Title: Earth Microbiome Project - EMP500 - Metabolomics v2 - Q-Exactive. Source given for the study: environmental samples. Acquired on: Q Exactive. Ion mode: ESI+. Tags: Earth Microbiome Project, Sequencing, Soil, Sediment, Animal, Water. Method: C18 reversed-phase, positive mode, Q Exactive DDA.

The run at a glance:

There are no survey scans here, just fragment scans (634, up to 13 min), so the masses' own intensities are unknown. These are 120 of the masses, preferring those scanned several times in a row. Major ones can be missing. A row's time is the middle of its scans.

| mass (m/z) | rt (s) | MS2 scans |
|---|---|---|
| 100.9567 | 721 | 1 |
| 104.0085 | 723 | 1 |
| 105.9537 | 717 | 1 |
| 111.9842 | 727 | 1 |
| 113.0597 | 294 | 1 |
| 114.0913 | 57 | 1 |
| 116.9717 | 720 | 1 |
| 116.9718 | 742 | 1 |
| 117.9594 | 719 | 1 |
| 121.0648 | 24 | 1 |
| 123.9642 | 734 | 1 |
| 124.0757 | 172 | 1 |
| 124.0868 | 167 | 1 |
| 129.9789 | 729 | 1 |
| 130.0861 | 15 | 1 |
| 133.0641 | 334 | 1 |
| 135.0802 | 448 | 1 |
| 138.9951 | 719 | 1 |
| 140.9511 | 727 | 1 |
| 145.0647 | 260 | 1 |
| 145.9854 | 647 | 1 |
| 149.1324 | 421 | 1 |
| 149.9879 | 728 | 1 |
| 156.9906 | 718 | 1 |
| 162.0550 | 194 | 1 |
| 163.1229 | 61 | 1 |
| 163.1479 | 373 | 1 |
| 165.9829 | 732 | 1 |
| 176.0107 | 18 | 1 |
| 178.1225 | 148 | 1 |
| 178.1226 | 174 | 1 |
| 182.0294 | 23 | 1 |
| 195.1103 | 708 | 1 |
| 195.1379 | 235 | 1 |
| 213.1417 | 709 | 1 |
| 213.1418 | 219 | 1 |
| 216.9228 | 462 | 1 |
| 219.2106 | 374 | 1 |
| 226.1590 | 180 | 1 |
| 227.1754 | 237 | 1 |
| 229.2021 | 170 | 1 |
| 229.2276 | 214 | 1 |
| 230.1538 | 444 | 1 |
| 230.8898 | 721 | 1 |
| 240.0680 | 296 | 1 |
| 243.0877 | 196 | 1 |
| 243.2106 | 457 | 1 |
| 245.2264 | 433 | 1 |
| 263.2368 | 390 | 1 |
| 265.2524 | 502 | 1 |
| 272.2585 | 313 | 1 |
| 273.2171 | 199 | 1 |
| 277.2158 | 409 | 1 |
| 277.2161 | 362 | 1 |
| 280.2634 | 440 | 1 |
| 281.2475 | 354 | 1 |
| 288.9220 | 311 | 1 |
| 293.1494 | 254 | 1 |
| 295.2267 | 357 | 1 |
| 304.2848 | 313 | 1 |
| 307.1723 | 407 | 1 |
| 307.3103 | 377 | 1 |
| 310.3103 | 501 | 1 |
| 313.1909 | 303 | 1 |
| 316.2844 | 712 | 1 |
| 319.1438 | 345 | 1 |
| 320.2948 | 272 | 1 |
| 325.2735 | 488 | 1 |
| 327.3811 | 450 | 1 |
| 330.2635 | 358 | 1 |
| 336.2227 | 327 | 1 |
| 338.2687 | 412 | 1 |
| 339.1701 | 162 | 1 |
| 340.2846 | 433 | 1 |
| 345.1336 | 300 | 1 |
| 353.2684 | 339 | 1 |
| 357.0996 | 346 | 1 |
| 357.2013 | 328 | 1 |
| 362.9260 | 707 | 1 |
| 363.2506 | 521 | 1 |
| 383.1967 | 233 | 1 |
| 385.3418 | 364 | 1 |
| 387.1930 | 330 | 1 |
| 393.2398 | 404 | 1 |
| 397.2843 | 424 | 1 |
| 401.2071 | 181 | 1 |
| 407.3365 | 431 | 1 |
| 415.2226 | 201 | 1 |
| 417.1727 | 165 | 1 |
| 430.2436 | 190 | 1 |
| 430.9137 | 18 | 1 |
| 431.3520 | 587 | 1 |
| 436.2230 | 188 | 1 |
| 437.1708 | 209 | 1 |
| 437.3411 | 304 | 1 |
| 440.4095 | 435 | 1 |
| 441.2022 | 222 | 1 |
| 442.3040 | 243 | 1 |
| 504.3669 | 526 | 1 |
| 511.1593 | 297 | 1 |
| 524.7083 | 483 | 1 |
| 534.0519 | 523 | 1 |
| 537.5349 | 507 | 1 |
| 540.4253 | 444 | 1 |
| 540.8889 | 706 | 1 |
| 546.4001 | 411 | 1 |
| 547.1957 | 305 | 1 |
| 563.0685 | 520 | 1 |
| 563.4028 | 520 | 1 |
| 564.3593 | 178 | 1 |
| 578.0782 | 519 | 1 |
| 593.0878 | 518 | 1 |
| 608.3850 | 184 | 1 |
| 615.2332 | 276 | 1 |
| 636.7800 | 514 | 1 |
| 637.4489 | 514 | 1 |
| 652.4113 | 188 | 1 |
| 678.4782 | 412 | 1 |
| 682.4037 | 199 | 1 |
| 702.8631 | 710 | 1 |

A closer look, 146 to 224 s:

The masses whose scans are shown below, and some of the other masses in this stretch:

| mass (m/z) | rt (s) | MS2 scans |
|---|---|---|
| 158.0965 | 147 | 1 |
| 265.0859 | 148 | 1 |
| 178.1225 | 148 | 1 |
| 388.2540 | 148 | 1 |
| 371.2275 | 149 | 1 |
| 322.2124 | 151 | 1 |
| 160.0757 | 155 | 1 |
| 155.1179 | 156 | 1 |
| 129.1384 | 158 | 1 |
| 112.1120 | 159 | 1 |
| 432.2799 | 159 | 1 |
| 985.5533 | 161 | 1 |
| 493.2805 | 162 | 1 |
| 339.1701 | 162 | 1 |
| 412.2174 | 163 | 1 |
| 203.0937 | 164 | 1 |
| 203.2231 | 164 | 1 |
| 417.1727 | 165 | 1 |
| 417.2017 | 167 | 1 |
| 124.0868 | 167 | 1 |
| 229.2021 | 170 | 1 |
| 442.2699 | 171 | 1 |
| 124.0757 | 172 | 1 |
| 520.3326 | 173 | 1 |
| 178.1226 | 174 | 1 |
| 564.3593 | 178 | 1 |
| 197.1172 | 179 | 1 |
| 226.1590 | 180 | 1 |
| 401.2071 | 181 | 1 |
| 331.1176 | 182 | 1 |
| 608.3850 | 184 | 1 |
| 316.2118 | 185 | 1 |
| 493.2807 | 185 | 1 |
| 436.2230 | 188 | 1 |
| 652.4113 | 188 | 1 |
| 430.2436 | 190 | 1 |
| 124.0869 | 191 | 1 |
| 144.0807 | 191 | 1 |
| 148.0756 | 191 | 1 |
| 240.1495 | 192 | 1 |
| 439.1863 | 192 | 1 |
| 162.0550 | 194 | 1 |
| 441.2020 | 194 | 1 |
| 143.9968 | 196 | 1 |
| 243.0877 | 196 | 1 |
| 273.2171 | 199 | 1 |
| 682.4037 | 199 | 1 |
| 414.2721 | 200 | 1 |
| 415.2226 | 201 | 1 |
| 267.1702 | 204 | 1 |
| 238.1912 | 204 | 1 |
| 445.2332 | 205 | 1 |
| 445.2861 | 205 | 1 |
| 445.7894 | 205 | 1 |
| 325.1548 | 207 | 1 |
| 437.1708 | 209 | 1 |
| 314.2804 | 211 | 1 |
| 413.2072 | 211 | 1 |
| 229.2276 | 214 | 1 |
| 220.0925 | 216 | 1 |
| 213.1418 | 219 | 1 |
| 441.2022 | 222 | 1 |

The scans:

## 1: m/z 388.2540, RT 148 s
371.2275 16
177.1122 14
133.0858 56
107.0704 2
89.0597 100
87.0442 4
C16H34O9, seen as [M+NH4]+; assigned to Octaethylene glycol, OCCOCCOCCOCCOCCOCCOCCOCCO. (p = 0.91). Class: Organooxygen compounds.
Peaks:
89.0597: C4H9O2+ from *CCOCCO
133.0858: C6H13O3+ from *CCOCCOCCO
177.1122: C8H17O4+ from *CCOCCOCCOCCO
371.2275: C16H35O9+ loss of NH3
Candidates for C16H34O9 [M+NH4]+, with the chance of each:
Octaethylene glycol, OCCOCCOCCOCCOCCOCCOCCOCCO 0.91
not listed 0.09

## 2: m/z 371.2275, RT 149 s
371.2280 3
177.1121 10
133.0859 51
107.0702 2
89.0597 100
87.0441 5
Elutes with scan 1, and together they fit one molecule, C16H34O9, as [M+NH4]+ there and [M+H]+ here. So this ion is probably C16H35O9+.
Peaks:
87.0441: C4H7O2+
89.0597: C4H9O2+
133.0859: C6H13O3+
177.1121: C8H17O4+ loss of C8H18O5
371.2280: C16H35O9+ (precursor)

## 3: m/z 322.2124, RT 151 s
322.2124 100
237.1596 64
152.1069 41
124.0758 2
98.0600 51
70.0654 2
Likely formula C17H27N3O3 ([M+H]+, ion C17H28N3O3+). (p = 0.73).
Peaks:
98.0600: C5H8NO+
152.1069: C9H14NO+ loss of C8H14N2O2
237.1596: C13H21N2O2+ loss of C4H7NO
322.2124: C17H28N3O3+ (precursor)

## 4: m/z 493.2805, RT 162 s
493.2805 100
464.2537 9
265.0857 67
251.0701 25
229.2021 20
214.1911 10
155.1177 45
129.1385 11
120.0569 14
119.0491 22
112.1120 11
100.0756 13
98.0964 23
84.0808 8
Tentatively O=C1C2c3cc(ccc3OC2c2ccc(O)cc2)C2CC(O)=NCCCN1CCCCNCCCN2 or a related isomer (C28H36N4O4, [M+H]+). (p = 0.52). Class: 2-arylbenzofuran flavonoids.
Peaks:
84.0808: C5H10N+
98.0964: C6H12N+
100.0756: C5H10NO+
112.1120: C7H14N+
119.0491: C8H7O+
120.0569: C8H8O+•
129.1385: C7H17N2+
155.1177: C8H15N2O+
214.1911: C11H24N3O+
229.2021: C11H25N4O+
251.0701: C16H11O3+
265.0857: C17H13O3+
464.2537: C27H34N3O4+ loss of CH3N
493.2805: C28H37N4O4+ (precursor)
Candidates for C28H36N4O4 [M+H]+, with the chance of each:
O=C1C2c3cc(ccc3OC2c2ccc(O)cc2)C2CC(O)=NCCCN1CCCCNCCCN2 0.35
O=C1CC2NCCCNCCCCN(CCCN1)C(=O)C=Cc1ccc(O)c(c1)Oc1ccc2cc1 0.12
O=C1CC2NCCCNCCCCN(CCCN1)C(=O)C1c3c(cccc32)OC1c1ccc(O)cc1 0.11
O=C1CC2NCCCCNCCCN(CCCN1)C(=O)C1c3cc2ccc3OC1c1ccc(O)cc1 0.06
not listed 0.36

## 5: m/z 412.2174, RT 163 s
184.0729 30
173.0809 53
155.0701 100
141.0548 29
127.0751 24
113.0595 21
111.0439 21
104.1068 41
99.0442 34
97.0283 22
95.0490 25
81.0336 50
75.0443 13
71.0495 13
Candidate ion formulas, none certain: C17H34NO10+, score 0.85. If C17H34NO10+: assigned ions: 173.0809 C8H13O4+, 155.0701 C8H11O3+, 141.0548 C7H9O3+, 127.0751 C7H11O2+, 113.0595 C6H9O2+, 111.0439 C6H7O2+, 99.0442 C5H7O2+, 97.0283 C5H5O2+, 95.0490 C6H7O+, 81.0336 C5H5O+, 75.0443 C3H7O2+, 71.0495 C4H7O+.

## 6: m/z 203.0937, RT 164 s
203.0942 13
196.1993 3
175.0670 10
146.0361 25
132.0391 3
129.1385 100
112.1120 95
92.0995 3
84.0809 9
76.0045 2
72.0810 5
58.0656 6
Fragments with one fitting formula: 112.1120 C7H14N+, 84.0809 C5H10N+.

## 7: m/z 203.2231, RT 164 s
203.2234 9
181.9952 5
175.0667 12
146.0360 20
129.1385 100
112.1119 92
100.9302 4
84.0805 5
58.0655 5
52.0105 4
Tentative composition C10H27N4+. The call may need more than this one scan. Much of the strong signal is not assigned to this ion.

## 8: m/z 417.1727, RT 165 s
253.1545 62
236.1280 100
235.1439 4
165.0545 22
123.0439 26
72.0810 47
Composition C17H30NaO10+; not identified further. Another ion of the same compound would help confirm this. Much of the strong signal is not assigned to this ion.

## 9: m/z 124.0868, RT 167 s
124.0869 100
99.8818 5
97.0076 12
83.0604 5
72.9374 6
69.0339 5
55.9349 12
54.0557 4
Tentative composition C6H10N3+. This scan alone may not settle the call.

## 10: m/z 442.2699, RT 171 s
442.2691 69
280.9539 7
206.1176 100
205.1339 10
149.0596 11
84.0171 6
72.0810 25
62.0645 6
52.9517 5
Tentative composition C25H36N3O4+. (p = 0.83).
Peaks:
72.0810: C4H10N+
149.0596: C9H9O2+
205.1339: C12H17N2O+
206.1176: C12H16NO2+
442.2691: C25H36N3O4+ (precursor)

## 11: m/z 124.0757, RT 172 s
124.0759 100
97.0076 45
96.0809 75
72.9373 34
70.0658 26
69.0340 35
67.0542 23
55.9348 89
Tentative composition C7H10NO+.

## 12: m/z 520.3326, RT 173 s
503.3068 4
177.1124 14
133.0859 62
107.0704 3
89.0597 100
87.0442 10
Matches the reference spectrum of undecaethylene glycol. Formula C22H46O12, ion [M+NH4]+, structure C(COCCOCCOCCOCCOCCOCCO)OCCOCCOCCOCCO. Class: Organic oxygen compounds > Organooxygen compounds.
Peaks:
87.0442: C4H7O2+
89.0597: C4H9O2+ from *CCOCCO
133.0859: C6H13O3+ from *CCOCCOCCO
177.1124: C8H17O4+ from *CCOCCOCCOCCO
503.3068: C22H47O12+ loss of NH3

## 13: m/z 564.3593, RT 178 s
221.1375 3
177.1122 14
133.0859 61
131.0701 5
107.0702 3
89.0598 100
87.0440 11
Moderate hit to dodecaethylene glycol, OCCOCCOCCOCCOCCOCCOCCOCCOCCOCCOCCOCCO; C24H50O13 as [M+NH4]+. The formula is firmer than the structure. Belongs to Organic oxygen compounds / Organooxygen compounds.
Peaks:
87.0440: C4H7O2+
89.0598: C4H9O2+
131.0701: C6H11O3+
133.0859: C6H13O3+
177.1122: C8H17O4+
221.1375: C10H21O5+

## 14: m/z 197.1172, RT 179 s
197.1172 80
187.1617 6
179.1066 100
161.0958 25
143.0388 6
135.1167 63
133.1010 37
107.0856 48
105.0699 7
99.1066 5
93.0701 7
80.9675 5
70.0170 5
Level 2: Loliolide | C11H16O3 | [M+H]+ | CC1(C)CC(O)CC2(C)OC(=O)C=C12. Belongs to Benzofurans.
Peaks:
93.0701: C7H9+ loss of C4H8O3
105.0699: C8H9+ loss of C3H8O3
107.0856: C8H11+ loss of C3H6O3
133.1010: C10H13+ loss of CH2O2 + H2O
135.1167: C10H15+ loss of CH2O3
161.0958: C11H13O+ loss of 2 H2O
179.1066: C11H15O2+ loss of H2O
197.1172: C11H17O3+ (precursor)

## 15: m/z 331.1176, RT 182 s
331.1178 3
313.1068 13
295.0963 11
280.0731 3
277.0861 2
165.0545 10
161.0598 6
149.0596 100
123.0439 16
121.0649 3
Likely formula C18H18O6 ([M+H]+, ion C18H19O6+). (p = 0.99). Class: Furanoid lignans.
Peaks:
123.0439: C7H7O2+
149.0596: C9H9O2+ loss of C9H10O4
161.0598: C10H9O2+ loss of C8H10O4
165.0545: C9H9O3+ loss of C9H10O3
295.0963: C18H15O4+ loss of 2 H2O
313.1068: C18H17O5+ loss of H2O
331.1178: C18H19O6+ (precursor)
Candidates for C18H18O6 [M+H]+, with the chance of each:
3,4-bis[(3,4-dihydroxyphenyl)methyl]oxolan-2-one, O=C1OCC(Cc2ccc(O)c(O)c2)C1Cc1ccc(O)c(O)c1 0.13
O=C1OCC(Cc2cc(O)cc(O)c2)C1Cc1cc(O)cc(O)c1 (in silico) 0.06
not listed 0.81

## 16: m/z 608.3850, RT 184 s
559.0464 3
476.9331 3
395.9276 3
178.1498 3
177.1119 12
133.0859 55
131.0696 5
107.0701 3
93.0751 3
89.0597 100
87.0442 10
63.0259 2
C26H54O14, seen as [M+NH4]+; assigned to HO-PEG13-OH, OCCOCCOCCOCCOCCOCCOCCOCCOCCOCCOCCOCCOCCO. (p = 0.96). Class: Organooxygen compounds.
Peaks:
87.0442: C4H7O2+
89.0597: C4H9O2+ from *CCOCCO
131.0696: C6H11O3+
133.0859: C6H13O3+ from *CCOCCOCCO
177.1119: C8H17O4+ from *CCOCCOCCOCCO
Candidates for C26H54O14 [M+NH4]+, with the chance of each:
HO-PEG13-OH, OCCOCCOCCOCCOCCOCCOCCOCCOCCOCCOCCOCCOCCO 0.96
not listed 0.04

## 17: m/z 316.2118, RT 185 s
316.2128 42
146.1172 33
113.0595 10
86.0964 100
Likely formula C16H29NO5 ([M+H]+, ion C16H30NO5+). This scan alone may not settle the call. (p = 0.84).
Peaks:
86.0964: C5H12N+
113.0595: C6H9O2+
146.1172: C7H16NO2+ loss of C9H14O3
316.2128: C16H30NO5+ (precursor)
Candidates for C16H29NO5 [M+H]+, with the chance of each:
CC(C)CC(NC(=O)CCCCCCCCC(=O)O)C(=O)O (in silico) 0.08
CCC(C)C(NC(=O)CCCCCCCCC(=O)O)C(=O)O (in silico) 0.04
not listed 0.88

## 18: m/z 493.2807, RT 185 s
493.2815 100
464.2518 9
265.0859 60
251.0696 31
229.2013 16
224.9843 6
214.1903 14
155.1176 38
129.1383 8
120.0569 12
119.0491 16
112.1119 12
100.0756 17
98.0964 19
Tentatively O=C1C2c3cc(ccc3OC2c2ccc(O)cc2)C2CC(O)=NCCCN1CCCCNCCCN2 or a related isomer (C28H36N4O4, [M+H]+). (p = 0.52). Class: 2-arylbenzofuran flavonoids.
Peaks:
98.0964: C6H12N+
100.0756: C5H10NO+
112.1119: C7H14N+
119.0491: C8H7O+
120.0569: C8H8O+•
129.1383: C7H17N2+
155.1176: C8H15N2O+
229.2013: C11H25N4O+
251.0696: C16H11O3+
265.0859: C17H13O3+
493.2815: C28H37N4O4+ (precursor)
Candidates for C28H36N4O4 [M+H]+, with the chance of each:
O=C1C2c3cc(ccc3OC2c2ccc(O)cc2)C2CC(O)=NCCCN1CCCCNCCCN2 0.35
O=C1CC2NCCCNCCCCN(CCCN1)C(=O)C=Cc1ccc(O)c(c1)Oc1ccc2cc1 0.12
O=C1CC2NCCCNCCCCN(CCCN1)C(=O)C1c3c(cccc32)OC1c1ccc(O)cc1 0.11
O=C1CC2NCCCCNCCCN(CCCN1)C(=O)C1c3cc2ccc3OC1c1ccc(O)cc1 0.06
not listed 0.36

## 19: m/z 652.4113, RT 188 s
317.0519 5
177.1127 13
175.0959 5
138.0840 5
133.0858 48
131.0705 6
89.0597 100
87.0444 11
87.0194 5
[M+NH4]+ of C28H58O15. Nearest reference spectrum HO-PEG14-OH, OCCOCCOCCOCCOCCOCCOCCOCCOCCOCCOCCOCCOCCOCCO; the fit is partial, so an isomer is as likely.
Peaks:
87.0444: C4H7O2+
89.0597: C4H9O2+
131.0705: C6H11O3+
133.0858: C6H13O3+
175.0959: C8H15O4+
177.1127: C8H17O4+

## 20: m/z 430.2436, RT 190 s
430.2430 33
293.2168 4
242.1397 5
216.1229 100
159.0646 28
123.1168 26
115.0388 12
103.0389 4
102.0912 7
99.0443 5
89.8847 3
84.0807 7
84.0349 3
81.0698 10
[M+H]+ of C21H35NO8, probably COC(=O)CCC(=O)OCCN1C(C)(C)CC(OC(=O)CCC(=O)OC)CC1(C)C. (p = 0.77). Class: Carboxylic acids and derivatives.
Peaks:
81.0698: C6H9+
84.0807: C5H10N+ tetrahydropyridinium (piperidine type)
99.0443: C5H7O2+
102.0912: C5H12NO+
115.0388: C5H7O3+ from *C(=O)CCC(=O)OC
123.1168: C9H15+
159.0646: C7H11O4+ from *CCOC(=O)CCC(=O)OC
216.1229: C10H18NO4+
430.2430: C21H36NO8+ (precursor)
Candidates for C21H35NO8 [M+H]+, with the chance of each:
COC(=O)CCC(=O)OCCN1C(C)(C)CC(OC(=O)CCC(=O)OC)CC1(C)C 0.77
not listed 0.23

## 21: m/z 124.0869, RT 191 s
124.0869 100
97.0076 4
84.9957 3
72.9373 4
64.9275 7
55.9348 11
Tentative composition C6H10N3+. This scan alone may not settle the call.

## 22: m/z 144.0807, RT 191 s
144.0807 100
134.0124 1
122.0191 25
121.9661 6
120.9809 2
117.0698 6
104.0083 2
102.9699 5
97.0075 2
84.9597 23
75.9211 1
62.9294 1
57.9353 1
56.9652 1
Composition C10H10N+; not identified further. Another ion of the same compound would help confirm this.

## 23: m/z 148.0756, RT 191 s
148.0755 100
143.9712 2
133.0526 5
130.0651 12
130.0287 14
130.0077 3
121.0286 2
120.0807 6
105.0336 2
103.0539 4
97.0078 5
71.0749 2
Composition C9H10NO+; not identified further. This scan alone may not settle the call. (p = 0.95).
Peaks:
103.0539: C8H7+ loss of CH3NO
105.0336: C7H5O+ loss of C2H5N
120.0807: C8H10N+ loss of CO
130.0651: C9H8N+ loss of H2O
133.0526: C8H7NO+•
148.0755: C9H10NO+ (precursor)

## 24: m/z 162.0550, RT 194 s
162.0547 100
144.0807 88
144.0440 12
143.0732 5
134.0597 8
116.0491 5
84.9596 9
Likely formula C9H7NO2 ([M+H]+, ion C9H8NO2+).

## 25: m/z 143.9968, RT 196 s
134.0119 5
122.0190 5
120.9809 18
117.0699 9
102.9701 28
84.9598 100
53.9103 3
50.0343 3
Reads as inorganic or metal-containing ion. (p = 0.80)

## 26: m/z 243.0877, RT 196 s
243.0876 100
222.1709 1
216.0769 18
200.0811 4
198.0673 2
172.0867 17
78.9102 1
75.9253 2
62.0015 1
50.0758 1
C12H10N4O2, seen as [M+H]+; assigned to lumichrome, Cc1cc2nc3[nH]c(=O)[nH]c(=O)c3nc2cc1C. (p = 0.93). Class: Pteridines and derivatives.
Peaks:
62.0015: C4N+ loss of C8H11N3O2
172.0867: C10H10N3+ loss of C2HNO2
200.0811: C11H10N3O+ loss of HNCO
216.0769: C11H10N3O2+ loss of HCN
243.0876: C12H11N4O2+ (precursor)
Candidates for C12H10N4O2 [M+H]+, with the chance of each:
lumichrome, Cc1cc2nc3[nH]c(=O)[nH]c(=O)c3nc2cc1C 0.93
not listed 0.07

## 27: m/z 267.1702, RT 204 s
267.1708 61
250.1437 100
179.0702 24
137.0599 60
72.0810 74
Tentatively COc1cc(CCC(=O)NCCCCN)ccc1O or a related isomer (C14H22N2O3, [M+H]+). (p = 0.53). Class: Phenols.
Peaks:
72.0810: C4H10N+ loss of C10H13NO3
137.0599: C8H9O2+ loss of C6H14N2O
179.0702: C10H11O3+ loss of C4H12N2
250.1437: C14H20NO3+ loss of NH3
267.1708: C14H23N2O3+ (precursor)
Candidates for C14H22N2O3 [M+H]+, with the chance of each:
COc1cc(CCC(=O)NCCCCN)ccc1O 0.45
not listed 0.55

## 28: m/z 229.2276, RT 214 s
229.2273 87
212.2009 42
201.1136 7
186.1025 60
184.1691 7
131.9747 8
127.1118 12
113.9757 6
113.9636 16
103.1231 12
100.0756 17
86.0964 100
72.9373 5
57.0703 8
Likely formula C13H28N2O ([M+H]+, ion C13H29N2O+). (p = 0.97). Class: Carboximidic acids and derivatives.
Peaks:
57.0703: C4H9+ loss of C9H20N2O
86.0964: C5H12N+ loss of C8H17NO
100.0756: C5H10NO+ loss of C8H19N
103.1231: C5H15N2+ loss of C8H14O
127.1118: C8H15O+ loss of C5H14N2
184.1691: C11H22NO+ loss of C2H7N
212.2009: C13H26NO+ loss of NH3
229.2273: C13H29N2O+ (precursor)

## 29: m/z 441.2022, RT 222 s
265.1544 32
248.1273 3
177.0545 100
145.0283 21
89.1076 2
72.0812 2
C24H28N2O6, seen as [M+H]+; assigned to Diferuloyl putrescine, COc1cc(C=CC(=O)NCCCCNC(=O)C=Cc2ccc(O)c(OC)c2)ccc1O. (p = 0.94). Class: Cinnamic acids and derivatives.
Peaks:
145.0283: C9H5O2+
177.0545: C10H9O3+ feruloyl acylium
265.1544: C14H21N2O3+ from *NCCCCNC(=O)C=Cc1ccc(O)c(OC)c1
Candidates for C24H28N2O6 [M+H]+, with the chance of each:
Diferuloyl putrescine, COc1cc(C=CC(=O)NCCCCNC(=O)C=Cc2ccc(O)c(OC)c2)ccc1O 0.94
not listed 0.06

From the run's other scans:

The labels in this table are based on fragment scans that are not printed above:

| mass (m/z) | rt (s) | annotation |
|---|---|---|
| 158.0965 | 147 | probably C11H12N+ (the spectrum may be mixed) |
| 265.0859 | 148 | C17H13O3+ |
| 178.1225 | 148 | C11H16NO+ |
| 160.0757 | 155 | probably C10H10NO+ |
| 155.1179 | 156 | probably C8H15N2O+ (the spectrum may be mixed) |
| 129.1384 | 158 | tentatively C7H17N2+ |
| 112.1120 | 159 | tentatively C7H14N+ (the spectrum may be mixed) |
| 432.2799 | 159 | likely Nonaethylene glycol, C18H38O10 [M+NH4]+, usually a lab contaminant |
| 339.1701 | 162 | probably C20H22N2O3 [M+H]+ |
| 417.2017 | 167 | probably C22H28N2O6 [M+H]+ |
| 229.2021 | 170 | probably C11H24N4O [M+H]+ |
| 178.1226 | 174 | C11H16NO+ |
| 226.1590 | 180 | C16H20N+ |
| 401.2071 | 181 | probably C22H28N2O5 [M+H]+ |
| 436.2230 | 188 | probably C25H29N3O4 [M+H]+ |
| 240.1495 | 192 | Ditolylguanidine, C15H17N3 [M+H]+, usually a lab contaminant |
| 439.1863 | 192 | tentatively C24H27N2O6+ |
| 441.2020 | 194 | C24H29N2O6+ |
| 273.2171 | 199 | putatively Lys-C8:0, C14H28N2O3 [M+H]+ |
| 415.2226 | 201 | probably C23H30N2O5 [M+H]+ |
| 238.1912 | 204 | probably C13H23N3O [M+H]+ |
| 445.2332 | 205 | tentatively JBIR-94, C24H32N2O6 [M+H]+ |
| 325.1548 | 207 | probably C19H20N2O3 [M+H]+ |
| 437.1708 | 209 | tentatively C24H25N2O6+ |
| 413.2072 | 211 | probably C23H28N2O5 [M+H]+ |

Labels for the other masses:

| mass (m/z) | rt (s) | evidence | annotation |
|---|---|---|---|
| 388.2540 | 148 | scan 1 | Octaethylene glycol, C16H34O9 [M+NH4]+, usually a lab contaminant |
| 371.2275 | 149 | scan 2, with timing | probably [M+H]+ of the molecule that gives 388.2540 (Octaethylene glycol), usually a lab contaminant |
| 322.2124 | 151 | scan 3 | probably C17H27N3O3 [M+H]+ |
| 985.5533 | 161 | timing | probably [2M+H]+ of the molecule that gives 493.2805 (C28H36N4O4) |
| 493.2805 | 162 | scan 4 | tentatively O=C1C2c3cc(ccc3OC2c2ccc(O)cc2)C2CC(O)=NCCCN1CCCCNCCCN2 or an isomer, C28H36N4O4 [M+H]+ |
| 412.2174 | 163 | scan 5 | no label |
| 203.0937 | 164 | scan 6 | no label |
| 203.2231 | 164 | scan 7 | tentatively C10H27N4+ (the spectrum may be mixed) |
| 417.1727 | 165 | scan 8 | probably C17H30NaO10+ (the spectrum may be mixed) |
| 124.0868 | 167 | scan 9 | tentatively C6H10N3+ |
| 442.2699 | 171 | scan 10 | tentatively C25H36N3O4+ |
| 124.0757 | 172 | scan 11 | tentatively C7H10NO+ |
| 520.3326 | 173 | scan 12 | putatively undecaethylene glycol, C22H46O12 [M+NH4]+, usually a lab contaminant |
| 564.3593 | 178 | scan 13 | tentatively dodecaethylene glycol or an isomer, C24H50O13 [M+NH4]+, usually a lab contaminant |
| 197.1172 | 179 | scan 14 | putatively Loliolide, C11H16O3 [M+H]+ |
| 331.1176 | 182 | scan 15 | probably C18H18O6 [M+H]+ |
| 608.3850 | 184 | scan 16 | HO-PEG13-OH, C26H54O14 [M+NH4]+, usually a lab contaminant |
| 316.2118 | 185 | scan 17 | probably C16H29NO5 [M+H]+ |
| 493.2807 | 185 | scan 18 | tentatively O=C1C2c3cc(ccc3OC2c2ccc(O)cc2)C2CC(O)=NCCCN1CCCCNCCCN2 or an isomer, C28H36N4O4 [M+H]+ |
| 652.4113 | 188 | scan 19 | tentatively HO-PEG14-OH or an isomer, C28H58O15 [M+NH4]+, usually a lab contaminant |
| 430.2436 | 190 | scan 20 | likely COC(=O)CCC(=O)OCCN1C(C)(C)CC(OC(=O)CCC(=O)OC)CC1(C)C, C21H35NO8 [M+H]+, usually a lab contaminant |
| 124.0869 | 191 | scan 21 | tentatively C6H10N3+ |
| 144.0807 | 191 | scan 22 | probably C10H10N+ |
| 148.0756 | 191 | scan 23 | probably C9H10NO+ |
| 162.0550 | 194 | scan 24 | probably C9H7NO2 [M+H]+ |
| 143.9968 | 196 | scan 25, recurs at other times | probably an inorganic or metal-containing ion (perhaps background, or a peak's tail) |
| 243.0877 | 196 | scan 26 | lumichrome, C12H10N4O2 [M+H]+ |
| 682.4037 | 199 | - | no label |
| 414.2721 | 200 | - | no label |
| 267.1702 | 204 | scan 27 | tentatively COc1cc(CCC(=O)NCCCCN)ccc1O or an isomer, C14H22N2O3 [M+H]+ |
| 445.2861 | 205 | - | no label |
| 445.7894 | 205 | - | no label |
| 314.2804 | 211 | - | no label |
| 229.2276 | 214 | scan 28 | probably C13H28N2O [M+H]+ |
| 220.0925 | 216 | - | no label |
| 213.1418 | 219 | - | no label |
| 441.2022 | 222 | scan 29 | Diferuloyl putrescine, C24H28N2O6 [M+H]+ |

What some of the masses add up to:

- At 148 s, 2 masses probably come from one molecule, Octaethylene glycol (C16H34O9), usually a lab contaminant: 388.2540 [M+NH4]+ and 371.2275 [M+H]+.
- At 162 s, 2 masses probably come from one molecule, tentatively O=C1C2c3cc(ccc3OC2c2ccc(O)cc2)C2CC(O)=NCCCN1CCCCNCCCN2 or an isomer (C28H36N4O4): 493.2805 [M+H]+ and 985.5533 [2M+H]+.